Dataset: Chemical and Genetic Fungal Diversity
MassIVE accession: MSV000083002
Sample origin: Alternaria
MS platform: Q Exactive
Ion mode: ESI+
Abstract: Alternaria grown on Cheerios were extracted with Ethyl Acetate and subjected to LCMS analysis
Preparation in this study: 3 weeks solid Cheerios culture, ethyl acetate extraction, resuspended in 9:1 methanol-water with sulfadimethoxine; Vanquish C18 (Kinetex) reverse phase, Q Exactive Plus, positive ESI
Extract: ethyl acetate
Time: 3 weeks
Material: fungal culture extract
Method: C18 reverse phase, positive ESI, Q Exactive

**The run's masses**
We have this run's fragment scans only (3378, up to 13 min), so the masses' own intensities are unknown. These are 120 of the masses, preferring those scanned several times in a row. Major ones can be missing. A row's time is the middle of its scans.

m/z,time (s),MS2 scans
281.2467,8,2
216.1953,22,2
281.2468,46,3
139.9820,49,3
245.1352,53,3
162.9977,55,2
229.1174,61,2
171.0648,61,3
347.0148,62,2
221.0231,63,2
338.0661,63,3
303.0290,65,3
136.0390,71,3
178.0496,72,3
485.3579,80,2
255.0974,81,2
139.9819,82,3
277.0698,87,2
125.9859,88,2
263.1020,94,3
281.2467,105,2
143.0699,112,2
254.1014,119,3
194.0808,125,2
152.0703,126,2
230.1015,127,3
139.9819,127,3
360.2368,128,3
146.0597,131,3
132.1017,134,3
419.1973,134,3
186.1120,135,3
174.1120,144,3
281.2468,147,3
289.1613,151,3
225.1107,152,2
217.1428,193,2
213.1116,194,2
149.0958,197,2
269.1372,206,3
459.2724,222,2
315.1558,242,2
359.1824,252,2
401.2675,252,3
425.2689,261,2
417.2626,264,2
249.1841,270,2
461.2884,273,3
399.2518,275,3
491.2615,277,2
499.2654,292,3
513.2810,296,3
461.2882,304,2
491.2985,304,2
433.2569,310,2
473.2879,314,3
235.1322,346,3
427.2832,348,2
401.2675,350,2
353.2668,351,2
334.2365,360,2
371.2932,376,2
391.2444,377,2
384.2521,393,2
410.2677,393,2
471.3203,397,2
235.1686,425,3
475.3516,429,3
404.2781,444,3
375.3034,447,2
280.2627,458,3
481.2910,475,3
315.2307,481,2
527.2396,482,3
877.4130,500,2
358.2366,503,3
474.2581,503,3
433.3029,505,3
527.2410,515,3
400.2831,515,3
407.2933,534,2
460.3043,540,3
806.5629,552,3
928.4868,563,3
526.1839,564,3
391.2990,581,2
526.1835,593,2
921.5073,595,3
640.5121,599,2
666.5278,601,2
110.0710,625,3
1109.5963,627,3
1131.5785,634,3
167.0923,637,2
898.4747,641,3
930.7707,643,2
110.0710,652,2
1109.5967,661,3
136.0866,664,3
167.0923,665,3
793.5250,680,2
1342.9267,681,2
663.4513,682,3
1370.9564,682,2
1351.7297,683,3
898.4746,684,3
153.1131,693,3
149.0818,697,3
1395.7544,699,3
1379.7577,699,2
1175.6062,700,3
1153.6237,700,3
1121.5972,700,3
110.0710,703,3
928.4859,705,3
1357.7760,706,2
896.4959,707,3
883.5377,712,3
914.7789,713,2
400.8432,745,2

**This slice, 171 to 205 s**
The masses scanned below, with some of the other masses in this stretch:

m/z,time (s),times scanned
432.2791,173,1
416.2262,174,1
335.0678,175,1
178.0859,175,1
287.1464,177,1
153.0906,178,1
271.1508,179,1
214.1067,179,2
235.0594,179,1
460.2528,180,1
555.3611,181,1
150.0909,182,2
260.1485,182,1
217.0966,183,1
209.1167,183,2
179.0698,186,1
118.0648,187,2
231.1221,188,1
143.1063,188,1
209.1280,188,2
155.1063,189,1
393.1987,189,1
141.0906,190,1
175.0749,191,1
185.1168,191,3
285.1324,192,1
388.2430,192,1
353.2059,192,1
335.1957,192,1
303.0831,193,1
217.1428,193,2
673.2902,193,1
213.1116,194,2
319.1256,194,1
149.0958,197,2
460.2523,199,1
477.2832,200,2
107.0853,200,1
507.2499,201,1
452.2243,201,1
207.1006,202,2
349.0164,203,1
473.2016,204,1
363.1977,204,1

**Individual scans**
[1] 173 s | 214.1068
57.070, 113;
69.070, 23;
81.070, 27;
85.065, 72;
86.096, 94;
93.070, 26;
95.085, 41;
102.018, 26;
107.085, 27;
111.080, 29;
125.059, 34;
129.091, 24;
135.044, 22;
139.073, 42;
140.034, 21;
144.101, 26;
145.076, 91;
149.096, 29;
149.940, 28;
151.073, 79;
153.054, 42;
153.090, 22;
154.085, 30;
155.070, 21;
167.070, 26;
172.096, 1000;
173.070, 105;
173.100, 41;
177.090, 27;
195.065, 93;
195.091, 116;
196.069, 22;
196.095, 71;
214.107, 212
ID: Likely formula C10H15NO4 ([M+H]+, ion C10H16NO4+).
Peaks:
- 57.070: C4H9+ (C6H7NO4 lost)
- 85.065: C5H9O+ (C5H7NO3 lost)
- 86.096: C5H12N+ (C5H4O4 lost)
- 95.085: C7H11+ (C3H5NO4 lost)
- 153.054: C8H9O3+ (C2H7NO lost)
- 172.096: C8H14NO3+ (C2H2O lost)
- 196.095: C10H14NO3+ (H2O lost)
- 214.107: C10H16NO4+ (precursor)

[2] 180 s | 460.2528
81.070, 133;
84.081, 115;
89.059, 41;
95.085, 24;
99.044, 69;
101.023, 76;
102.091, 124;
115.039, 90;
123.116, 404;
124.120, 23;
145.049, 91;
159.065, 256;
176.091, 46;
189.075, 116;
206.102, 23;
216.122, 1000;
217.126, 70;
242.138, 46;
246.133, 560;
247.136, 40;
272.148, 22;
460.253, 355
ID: Best ion formula, uncertain: C22H38NO9+.
Peaks:
- 81.070: C6H9+
- 84.081: C5H10N+
- 89.059: C4H9O2+
- 99.044: C5H7O2+
- 101.023: C4H5O3+
- 102.091: C5H12NO+
- 115.039: C5H7O3+
- 123.116: C9H15+
- 145.049: C6H9O4+
- 159.065: C7H11O4+
- 176.091: C7H14NO4+
- 189.075: C8H13O5+
- 216.122: C10H18NO4+
- 242.138: C12H20NO4+
- 246.133: C11H20NO5+
- 460.253: C22H38NO9+ (precursor)

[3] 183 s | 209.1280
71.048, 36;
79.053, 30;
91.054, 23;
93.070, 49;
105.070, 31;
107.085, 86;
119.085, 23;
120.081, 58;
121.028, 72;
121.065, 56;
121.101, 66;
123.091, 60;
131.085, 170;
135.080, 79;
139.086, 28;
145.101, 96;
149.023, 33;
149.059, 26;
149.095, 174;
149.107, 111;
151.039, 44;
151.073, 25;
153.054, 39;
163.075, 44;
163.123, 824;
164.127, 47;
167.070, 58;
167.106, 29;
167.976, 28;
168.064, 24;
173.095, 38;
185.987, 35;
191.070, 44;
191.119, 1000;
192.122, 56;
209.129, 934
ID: The ion is C11H17N2O2+.
Peaks:
- 93.070: C7H9+ (C4H8N2O2 lost)
- 107.085: C8H11+ (C3H6N2O2 lost)
- 120.081: C8H10N+ (C3H7NO2 lost)
- 121.028: C7H5O2+ (C4H12N2 lost)
- 121.065: C8H9O+ (C3H8N2O lost)
- 123.091: C7H11N2+ (C4H6O2 lost)
- 131.085: C10H11+ (CH6N2O2 lost)
- 135.080: C9H11O+ (C2H6N2O lost)
- 149.095: C10H13O+ (CH4N2O lost)
- 149.107: C9H13N2+ (C2H4O2 lost)
- 163.075: C10H11O2+ (CH6N2 lost)
- 163.123: C10H15N2+ (CH2O2 lost)
- 209.129: C11H17N2O2+ (precursor)

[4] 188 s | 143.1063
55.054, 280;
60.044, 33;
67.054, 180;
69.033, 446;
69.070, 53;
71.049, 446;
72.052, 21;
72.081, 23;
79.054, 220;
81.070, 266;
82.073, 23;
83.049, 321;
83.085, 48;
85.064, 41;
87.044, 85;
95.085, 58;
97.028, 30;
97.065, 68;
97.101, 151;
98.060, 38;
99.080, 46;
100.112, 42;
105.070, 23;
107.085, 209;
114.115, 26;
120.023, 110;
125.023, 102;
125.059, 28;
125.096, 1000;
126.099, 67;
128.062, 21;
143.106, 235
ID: The ion is C8H15O2+.
Peaks:
- 55.054: C4H7+ (C4H8O2 lost)
- 67.054: C5H7+ (C3H8O2 lost)
- 69.033: C4H5O+ (C4H10O lost)
- 69.070: C5H9+ (C3H6O2 lost)
- 71.049: C4H7O+ (C4H8O lost)
- 79.054: C6H7+
- 81.070: C6H9+ (C2H6O2 lost)
- 83.049: C5H7O+ (C3H8O lost)
- 83.085: C6H11+ (C2H4O2 lost)
- 85.064: C5H9O+ (C3H6O lost)
- 87.044: C4H7O2+ (C4H8 lost)
- 95.085: C7H11+ (CH4O2 lost)
- 97.065: C6H9O+ (C2H6O lost)
- 97.101: C7H13+ (CH2O2 lost)
- 99.080: C6H11O+ (C2H4O lost)
- 107.085: C8H11+ (2 H2O lost)
- 125.096: C8H13O+ (H2O lost)
- 143.106: C8H15O2+ (precursor)

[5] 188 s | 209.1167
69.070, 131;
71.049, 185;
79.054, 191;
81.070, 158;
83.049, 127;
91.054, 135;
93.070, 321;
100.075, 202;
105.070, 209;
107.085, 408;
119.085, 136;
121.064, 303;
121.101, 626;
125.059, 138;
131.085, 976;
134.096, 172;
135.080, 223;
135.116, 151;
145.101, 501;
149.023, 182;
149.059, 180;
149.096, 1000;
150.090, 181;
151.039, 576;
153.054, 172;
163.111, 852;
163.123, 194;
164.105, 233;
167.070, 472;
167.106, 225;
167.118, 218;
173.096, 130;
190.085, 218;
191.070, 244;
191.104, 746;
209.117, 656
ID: The ion is C12H17O3+.
Peaks:
- 69.070: C5H9+ (C7H8O3 lost)
- 71.049: C4H7O+ (C8H10O2 lost)
- 79.054: C6H7+ (C6H10O3 lost)
- 81.070: C6H9+ (C6H8O3 lost)
- 83.049: C5H7O+ (C7H10O2 lost)
- 91.054: C7H7+ (C5H10O3 lost)
- 93.070: C7H9+ (C5H8O3 lost)
- 105.070: C8H9+ (C4H8O3 lost)
- 107.085: C8H11+ (C4H6O3 lost)
- 119.085: C9H11+ (C3H6O3 lost)
- 121.064: C8H9O+ (C4H8O2 lost)
- 125.059: C7H9O2+ (C5H8O lost)
- 131.085: C10H11+ (C2H6O3 lost)
- 135.080: C9H11O+ (C3H6O2 lost)
- 135.116: C10H15+ (C2H2O3 lost)
- 145.101: C11H13+ (CH2O2 + H2O lost)
- 149.059: C9H9O2+ (C3H8O lost)
- 149.096: C10H13O+ (C2H4O2 lost)
- 151.039: C8H7O3+ (C4H10 lost)
- 153.054: C8H9O3+ (C4H8 lost)
- 163.111: C11H15O+ (CH2O2 lost)
- 167.070: C9H11O3+ (C3H6 lost)
- 167.106: C10H15O2+ (C2H2O lost)
- 173.096: C12H13O+ (2 H2O lost)
- 209.117: C12H17O3+ (precursor)

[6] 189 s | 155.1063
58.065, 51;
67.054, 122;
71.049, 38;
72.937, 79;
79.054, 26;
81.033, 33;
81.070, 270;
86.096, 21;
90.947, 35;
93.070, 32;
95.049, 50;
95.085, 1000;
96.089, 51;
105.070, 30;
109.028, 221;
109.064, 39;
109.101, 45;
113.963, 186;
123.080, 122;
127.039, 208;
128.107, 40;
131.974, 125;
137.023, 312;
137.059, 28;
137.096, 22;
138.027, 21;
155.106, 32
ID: The ion is C9H15O2+.
Peaks:
- 67.054: C5H7+ (C4H8O2 lost)
- 81.070: C6H9+ (C3H6O2 lost)
- 95.049: C6H7O+ (C3H8O lost)
- 95.085: C7H11+ (C2H4O2 lost)
- 109.101: C8H13+ (CH2O2 lost)
- 123.080: C8H11O+ (CH4O lost)
- 155.106: C9H15O2+ (precursor)

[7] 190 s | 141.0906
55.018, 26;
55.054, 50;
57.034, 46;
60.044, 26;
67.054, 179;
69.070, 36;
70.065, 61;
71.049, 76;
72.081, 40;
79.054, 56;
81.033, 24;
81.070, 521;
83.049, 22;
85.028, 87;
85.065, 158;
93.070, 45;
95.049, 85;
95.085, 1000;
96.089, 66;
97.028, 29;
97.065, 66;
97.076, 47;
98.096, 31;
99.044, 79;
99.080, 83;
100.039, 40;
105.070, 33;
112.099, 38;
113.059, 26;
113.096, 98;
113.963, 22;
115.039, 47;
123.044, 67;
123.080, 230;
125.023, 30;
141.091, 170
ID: The ion is C8H13O2+.
Peaks:
- 55.054: C4H7+ (C4H6O2 lost)
- 57.034: C3H5O+ (C5H8O lost)
- 67.054: C5H7+ (C3H6O2 lost)
- 71.049: C4H7O+ (C4H6O lost)
- 79.054: C6H7+ (C2H6O2 lost)
- 81.070: C6H9+ (C2H4O2 lost)
- 85.028: C4H5O2+ (C4H8 lost)
- 85.065: C5H9O+ (C3H4O lost)
- 93.070: C7H9+ (CH4O2 lost)
- 95.049: C6H7O+ (C2H6O lost)
- 95.085: C7H11+ (CH2O2 lost)
- 97.065: C6H9O+ (C2H4O lost)
- 99.044: C5H7O2+ (C3H6 lost)
- 99.080: C6H11O+ (C2H2O lost)
- 113.096: C7H13O+ (CO lost)
- 123.080: C8H11O+ (H2O lost)
- 141.091: C8H13O2+ (precursor)

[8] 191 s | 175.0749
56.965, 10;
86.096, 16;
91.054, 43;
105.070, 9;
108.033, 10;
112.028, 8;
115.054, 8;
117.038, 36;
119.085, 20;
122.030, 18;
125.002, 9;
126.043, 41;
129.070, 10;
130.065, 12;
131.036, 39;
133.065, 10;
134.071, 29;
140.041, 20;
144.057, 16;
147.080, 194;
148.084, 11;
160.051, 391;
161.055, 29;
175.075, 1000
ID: The ion is C11H11O2+. Possibly formed in the source.
Peaks:
- 91.054: C7H7+ (C4H4O2 lost)
- 119.085: C9H11+ (C2O2 lost)
- 147.080: C10H11O+ (CO lost)
- 160.051: C10H8O2+•
- 175.075: C11H11O2+ (precursor)

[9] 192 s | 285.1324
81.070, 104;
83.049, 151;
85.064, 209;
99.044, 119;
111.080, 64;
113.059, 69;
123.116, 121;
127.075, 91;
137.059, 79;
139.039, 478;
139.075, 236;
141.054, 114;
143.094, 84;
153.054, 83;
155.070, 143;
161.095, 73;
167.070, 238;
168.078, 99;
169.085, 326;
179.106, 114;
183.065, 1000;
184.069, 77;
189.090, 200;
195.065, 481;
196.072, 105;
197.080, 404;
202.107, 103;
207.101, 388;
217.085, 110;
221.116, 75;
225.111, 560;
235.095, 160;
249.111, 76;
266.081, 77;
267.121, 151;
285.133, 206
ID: Likely formula C14H20O6 ([M+H]+, ion C14H21O6+).
Peaks:
- 81.070: C6H9+
- 83.049: C5H7O+
- 85.064: C5H9O+
- 99.044: C5H7O2+ (C9H14O4 lost)
- 111.080: C7H11O+ (C7H10O5 lost)
- 113.059: C6H9O2+ (C8H12O4 lost)
- 123.116: C9H15+ (C5H6O6 lost)
- 127.075: C7H11O2+ (C7H10O4 lost)
- 137.059: C8H9O2+ (C6H12O4 lost)
- 139.039: C7H7O3+ (C7H14O3 lost)
- 139.075: C8H11O2+ (C6H10O4 lost)
- 141.054: C7H9O3+ (C7H12O3 lost)
- 153.054: C8H9O3+ (C6H12O3 lost)
- 155.070: C8H11O3+ (C6H10O3 lost)
- 161.095: C11H13O+ (C3H8O5 lost)
- 167.070: C9H11O3+ (C5H10O3 lost)
- 169.085: C9H13O3+ (C5H8O3 lost)
- 179.106: C11H15O2+ (C3H6O4 lost)
- 183.065: C9H11O4+ (C5H10O2 lost)
- 189.090: C12H13O2+
- 195.065: C10H11O4+ (C4H10O2 lost)
- 196.072: C10H12O4+•
- 197.080: C10H13O4+ (C4H8O2 lost)
- 207.101: C12H15O3+ (C2H6O3 lost)
- 217.085: C13H13O3+
- 221.116: C13H17O3+ (CH2O2 + H2O lost)
- 225.111: C12H17O4+ (C2H4O2 lost)
- 235.095: C13H15O4+
- 249.111: C14H17O4+ (2 H2O lost)
- 267.121: C14H19O5+ (H2O lost)
- 285.133: C14H21O6+ (precursor)

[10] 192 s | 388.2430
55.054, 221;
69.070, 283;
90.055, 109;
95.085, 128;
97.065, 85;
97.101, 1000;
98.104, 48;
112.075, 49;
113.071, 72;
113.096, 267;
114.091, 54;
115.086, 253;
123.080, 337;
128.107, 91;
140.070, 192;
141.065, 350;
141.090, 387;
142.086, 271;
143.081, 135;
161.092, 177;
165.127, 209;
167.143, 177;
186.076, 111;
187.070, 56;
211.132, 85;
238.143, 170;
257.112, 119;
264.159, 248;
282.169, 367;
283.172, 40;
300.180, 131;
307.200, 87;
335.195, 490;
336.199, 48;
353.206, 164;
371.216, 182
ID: Likely formula C18H30N2O6 ([M+NH4]+, ion C18H34N3O6+).
Peaks:
- 55.054: C4H7+
- 69.070: C5H9+
- 90.055: C3H8NO2+
- 95.085: C7H11+
- 97.065: C6H9O+
- 97.101: C7H13+
- 112.075: C6H10NO+
- 113.071: C5H9N2O+
- 113.096: C7H13O+
- 114.091: C6H12NO+
- 115.086: C5H11N2O+
- 123.080: C8H11O+
- 128.107: C7H14NO+
- 140.070: C7H10NO2+
- 141.065: C6H9N2O2+
- 141.090: C8H13O2+
- 142.086: C7H12NO2+
- 143.081: C6H11N2O2+
- 161.092: C6H13N2O3+
- 165.127: C11H17O+
- 167.143: C11H19O+
- 186.076: C8H12NO4+
- 187.070: C7H11N2O4+
- 211.132: C12H19O3+ (C6H15N3O3 lost)
- 238.143: C13H20NO3+ (C5H14N2O3 lost)
- 257.112: C11H17N2O5+ (C7H17NO lost)
- 264.159: C15H22NO3+
- 282.169: C15H24NO4+ (C3H10N2O2 lost)
- 300.180: C15H26NO5+ (C3H8N2O lost)
- 307.200: C17H27N2O3+
- 335.195: C18H27N2O4+ (2 H2O + NH3 lost)
- 353.206: C18H29N2O5+ (H2O + NH3 lost)
- 371.216: C18H31N2O6+ (NH3 lost)

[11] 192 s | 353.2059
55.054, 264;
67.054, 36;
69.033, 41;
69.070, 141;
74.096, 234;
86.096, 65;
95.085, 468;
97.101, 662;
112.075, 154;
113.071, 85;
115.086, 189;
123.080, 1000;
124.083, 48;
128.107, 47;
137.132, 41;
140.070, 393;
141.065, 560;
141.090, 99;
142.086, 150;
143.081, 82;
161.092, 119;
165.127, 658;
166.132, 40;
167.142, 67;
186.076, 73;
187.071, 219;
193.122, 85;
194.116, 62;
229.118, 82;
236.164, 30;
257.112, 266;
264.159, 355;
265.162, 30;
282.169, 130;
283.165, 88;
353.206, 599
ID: Elutes with scan 10, and together they fit one molecule, C18H30N2O6, as [M+NH4]+ there and [M+H-H2O]+ here. So this ion is probably C18H29N2O5+.
Peaks:
- 55.054: C4H7+
- 69.033: C4H5O+
- 69.070: C5H9+
- 74.096: C4H12N+
- 86.096: C5H12N+
- 95.085: C7H11+
- 97.101: C7H13+
- 112.075: C6H10NO+
- 113.071: C5H9N2O+
- 115.086: C5H11N2O+
- 123.080: C8H11O+
- 128.107: C7H14NO+
- 137.132: C10H17+
- 140.070: C7H10NO2+
- 141.065: C6H9N2O2+
- 141.090: C8H13O2+
- 142.086: C7H12NO2+
- 143.081: C6H11N2O2+
- 161.092: C6H13N2O3+ (C12H16O2 lost)
- 165.127: C11H17O+ (C7H12N2O4 lost)
- 167.142: C11H19O+ (C7H10N2O4 lost)
- 186.076: C8H12NO4+ (C10H17NO lost)
- 187.071: C7H11N2O4+ (C11H18O lost)
- 193.122: C12H17O2+ (C6H12N2O3 lost)
- 194.116: C11H16NO2+ (C7H13NO3 lost)
- 229.118: C10H17N2O4+ (C8H12O lost)
- 257.112: C11H17N2O5+ (C7H12 lost)
- 264.159: C15H22NO3+ (C3H7NO2 lost)
- 282.169: C15H24NO4+ (C3H5NO lost)
- 283.165: C14H23N2O4+ (C4H6O lost)
- 353.206: C18H29N2O5+ (precursor)

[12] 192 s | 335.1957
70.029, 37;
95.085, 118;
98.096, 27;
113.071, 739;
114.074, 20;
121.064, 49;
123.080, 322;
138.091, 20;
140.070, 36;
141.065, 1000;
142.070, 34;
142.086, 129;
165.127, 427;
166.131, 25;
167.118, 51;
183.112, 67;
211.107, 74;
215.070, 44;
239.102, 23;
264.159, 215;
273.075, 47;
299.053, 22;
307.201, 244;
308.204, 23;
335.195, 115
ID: Comes out with scan 10, and together they fit one molecule, C18H30N2O6, as [M+NH4]+ there and [M+H-2H2O]+ here. So this ion is probably C18H27N2O4+.
Peaks:
- 95.085: C7H11+
- 113.071: C5H9N2O+
- 121.064: C8H9O+
- 123.080: C8H11O+
- 141.065: C6H9N2O2+ (C12H18O2 lost)
- 142.086: C7H12NO2+ (C11H15NO2 lost)
- 165.127: C11H17O+ (C7H10N2O3 lost)
- 167.118: C9H15N2O+ (C9H12O3 lost)
- 183.112: C9H15N2O2+ (C9H12O2 lost)
- 211.107: C10H15N2O3+ (C8H12O lost)
- 264.159: C15H22NO3+ (C3H5NO lost)
- 307.201: C17H27N2O3+ (CO lost)
- 335.195: C18H27N2O4+ (precursor)

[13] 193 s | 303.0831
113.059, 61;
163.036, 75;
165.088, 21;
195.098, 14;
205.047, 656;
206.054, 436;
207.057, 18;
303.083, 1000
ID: Likely formula C14H16O6 ([M+Na]+, ion C14H16NaO6+).
Peaks:
- 113.059: C6H9O2+ (C8H7NaO4 lost)
- 163.036: C7H8NaO3+ (C7H8O3 lost)
- 205.047: C9H10NaO4+ (C5H6O2 lost)
- 206.054: C9H11NaO4+•
- 303.083: C14H16NaO6+ (precursor)
Possible structures for C14H16O6 [M+Na]+ (probability):
- COc1cc(C(C)(O)C2OC(=O)C=C2C)oc(=O)c1C (in silico), p=0.14
- COC1=CC(=O)OC2(C)C1C1C(OC)=CC(=O)OC12C, p=0.04
- something else, p=0.82

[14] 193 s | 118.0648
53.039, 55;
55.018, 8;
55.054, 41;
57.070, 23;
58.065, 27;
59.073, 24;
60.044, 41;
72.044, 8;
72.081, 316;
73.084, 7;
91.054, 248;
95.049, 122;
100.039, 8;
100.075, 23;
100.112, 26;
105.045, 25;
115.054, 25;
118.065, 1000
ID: Best ion formula, uncertain: C8H8N+.

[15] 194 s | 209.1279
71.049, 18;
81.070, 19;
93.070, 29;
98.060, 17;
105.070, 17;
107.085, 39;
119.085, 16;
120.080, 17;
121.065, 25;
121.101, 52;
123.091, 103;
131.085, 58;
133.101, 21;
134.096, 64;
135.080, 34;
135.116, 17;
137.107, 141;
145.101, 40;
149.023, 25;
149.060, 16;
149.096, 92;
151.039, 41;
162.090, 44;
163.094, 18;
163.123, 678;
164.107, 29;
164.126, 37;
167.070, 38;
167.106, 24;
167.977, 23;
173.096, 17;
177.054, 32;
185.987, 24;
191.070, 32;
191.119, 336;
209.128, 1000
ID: The ion is C11H17N2O2+.
Peaks:
- 93.070: C7H9+ (C4H8N2O2 lost)
- 107.085: C8H11+ (C3H6N2O2 lost)
- 123.091: C7H11N2+ (C4H6O2 lost)
- 131.085: C10H11+ (CH6N2O2 lost)
- 134.096: C9H12N+ (C2H5NO2 lost)
- 135.080: C9H11O+ (C2H6N2O lost)
- 137.107: C8H13N2+ (C3H4O2 lost)
- 149.096: C10H13O+ (CH4N2O lost)
- 162.090: C10H12NO+ (CH5NO lost)
- 163.123: C10H15N2+ (CH2O2 lost)
- 164.107: C10H14NO+ (CH3NO lost)
- 209.128: C11H17N2O2+ (precursor)

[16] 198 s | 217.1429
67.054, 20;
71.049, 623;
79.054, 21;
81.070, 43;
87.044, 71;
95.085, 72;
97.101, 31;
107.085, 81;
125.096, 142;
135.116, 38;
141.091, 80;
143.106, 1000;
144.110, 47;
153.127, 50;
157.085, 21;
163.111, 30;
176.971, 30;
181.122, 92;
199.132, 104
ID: Likely formula C11H20O4 ([M+H]+, ion C11H21O4+).
Peaks:
- 71.049: C4H7O+ (C7H14O3 lost)
- 81.070: C6H9+ (C5H12O4 lost)
- 87.044: C4H7O2+ (C7H14O2 lost)
- 95.085: C7H11+ (C4H10O4 lost)
- 107.085: C8H11+
- 125.096: C8H13O+ (C3H8O3 lost)
- 141.091: C8H13O2+ (C3H8O2 lost)
- 143.106: C8H15O2+ (C3H6O2 lost)
- 153.127: C10H17O+ (CH2O2 + H2O lost)
- 181.122: C11H17O2+ (2 H2O lost)
- 199.132: C11H19O3+ (H2O lost)

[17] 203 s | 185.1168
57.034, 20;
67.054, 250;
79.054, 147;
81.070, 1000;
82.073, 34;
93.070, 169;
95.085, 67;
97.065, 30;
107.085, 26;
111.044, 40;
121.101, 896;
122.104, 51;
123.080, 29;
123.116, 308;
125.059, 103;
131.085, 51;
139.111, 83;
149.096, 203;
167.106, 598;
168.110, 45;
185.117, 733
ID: Likely formula C10H16O3 ([M+H]+, ion C10H17O3+).
Peaks:
- 67.054: C5H7+ (C5H10O3 lost)
- 79.054: C6H7+ (C4H10O3 lost)
- 81.070: C6H9+ (C4H8O3 lost)
- 93.070: C7H9+ (C3H8O3 lost)
- 95.085: C7H11+ (C3H6O3 lost)
- 123.116: C9H15+ (CH2O3 lost)
- 125.059: C7H9O2+ (C3H8O lost)
- 131.085: C10H11+ (3 H2O lost)
- 139.111: C9H15O+ (CH2O2 lost)
- 149.096: C10H13O+ (2 H2O lost)
- 167.106: C10H15O2+ (H2O lost)
- 185.117: C10H17O3+ (precursor)

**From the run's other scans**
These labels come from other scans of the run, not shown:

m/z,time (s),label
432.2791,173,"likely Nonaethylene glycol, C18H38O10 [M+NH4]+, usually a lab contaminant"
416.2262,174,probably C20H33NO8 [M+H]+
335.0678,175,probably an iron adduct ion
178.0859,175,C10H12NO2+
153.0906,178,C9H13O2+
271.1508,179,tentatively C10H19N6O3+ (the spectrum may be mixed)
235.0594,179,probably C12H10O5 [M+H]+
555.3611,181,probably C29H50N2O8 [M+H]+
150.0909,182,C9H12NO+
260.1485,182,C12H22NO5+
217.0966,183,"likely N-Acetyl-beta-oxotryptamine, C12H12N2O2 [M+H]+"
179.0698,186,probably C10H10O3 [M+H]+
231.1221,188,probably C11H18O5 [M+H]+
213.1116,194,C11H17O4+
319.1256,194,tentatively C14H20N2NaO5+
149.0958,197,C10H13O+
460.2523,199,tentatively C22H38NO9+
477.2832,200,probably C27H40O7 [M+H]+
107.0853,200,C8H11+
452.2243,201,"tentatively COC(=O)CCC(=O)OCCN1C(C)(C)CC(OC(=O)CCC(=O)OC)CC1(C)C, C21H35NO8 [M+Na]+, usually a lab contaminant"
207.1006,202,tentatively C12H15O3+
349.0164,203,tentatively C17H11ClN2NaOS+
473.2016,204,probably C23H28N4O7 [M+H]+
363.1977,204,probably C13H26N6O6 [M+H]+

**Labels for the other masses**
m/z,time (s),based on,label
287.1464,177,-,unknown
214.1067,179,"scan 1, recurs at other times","probably C10H15NO4 [M+H]+ (perhaps background, or a peak's tail)"
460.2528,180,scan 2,tentatively C22H38NO9+
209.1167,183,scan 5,C12H17O3+
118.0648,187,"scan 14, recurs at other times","tentatively C8H8N+ (perhaps background, or a peak's tail)"
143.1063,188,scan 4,C8H15O2+
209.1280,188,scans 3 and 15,C11H17N2O2+
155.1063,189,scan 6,C9H15O2+
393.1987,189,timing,probably [M+Na]+ of the molecule that gives 388.2430 (C18H30N2O6)
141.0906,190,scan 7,C8H13O2+
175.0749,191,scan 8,C11H11O2+
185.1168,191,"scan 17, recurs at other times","probably C10H16O3 [M+H]+ (perhaps background, or a peak's tail)"
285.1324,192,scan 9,probably C14H20O6 [M+H]+
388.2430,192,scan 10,probably C18H30N2O6 [M+NH4]+
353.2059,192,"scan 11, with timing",probably [M+H-H2O]+ of the molecule that gives 388.2430 (C18H30N2O6)
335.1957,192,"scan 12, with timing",probably [M+H-2H2O]+ of the molecule that gives 388.2430 (C18H30N2O6)
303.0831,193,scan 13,probably C14H16O6 [M+Na]+
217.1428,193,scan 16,probably C11H20O4 [M+H]+
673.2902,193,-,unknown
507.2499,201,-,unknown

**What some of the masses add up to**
- At 192 s, 4 masses probably come from one molecule, C18H30N2O6: 388.2430 [M+NH4]+, 393.1987 [M+Na]+, 353.2059 [M+H-H2O]+ and 335.1957 [M+H-2H2O]+.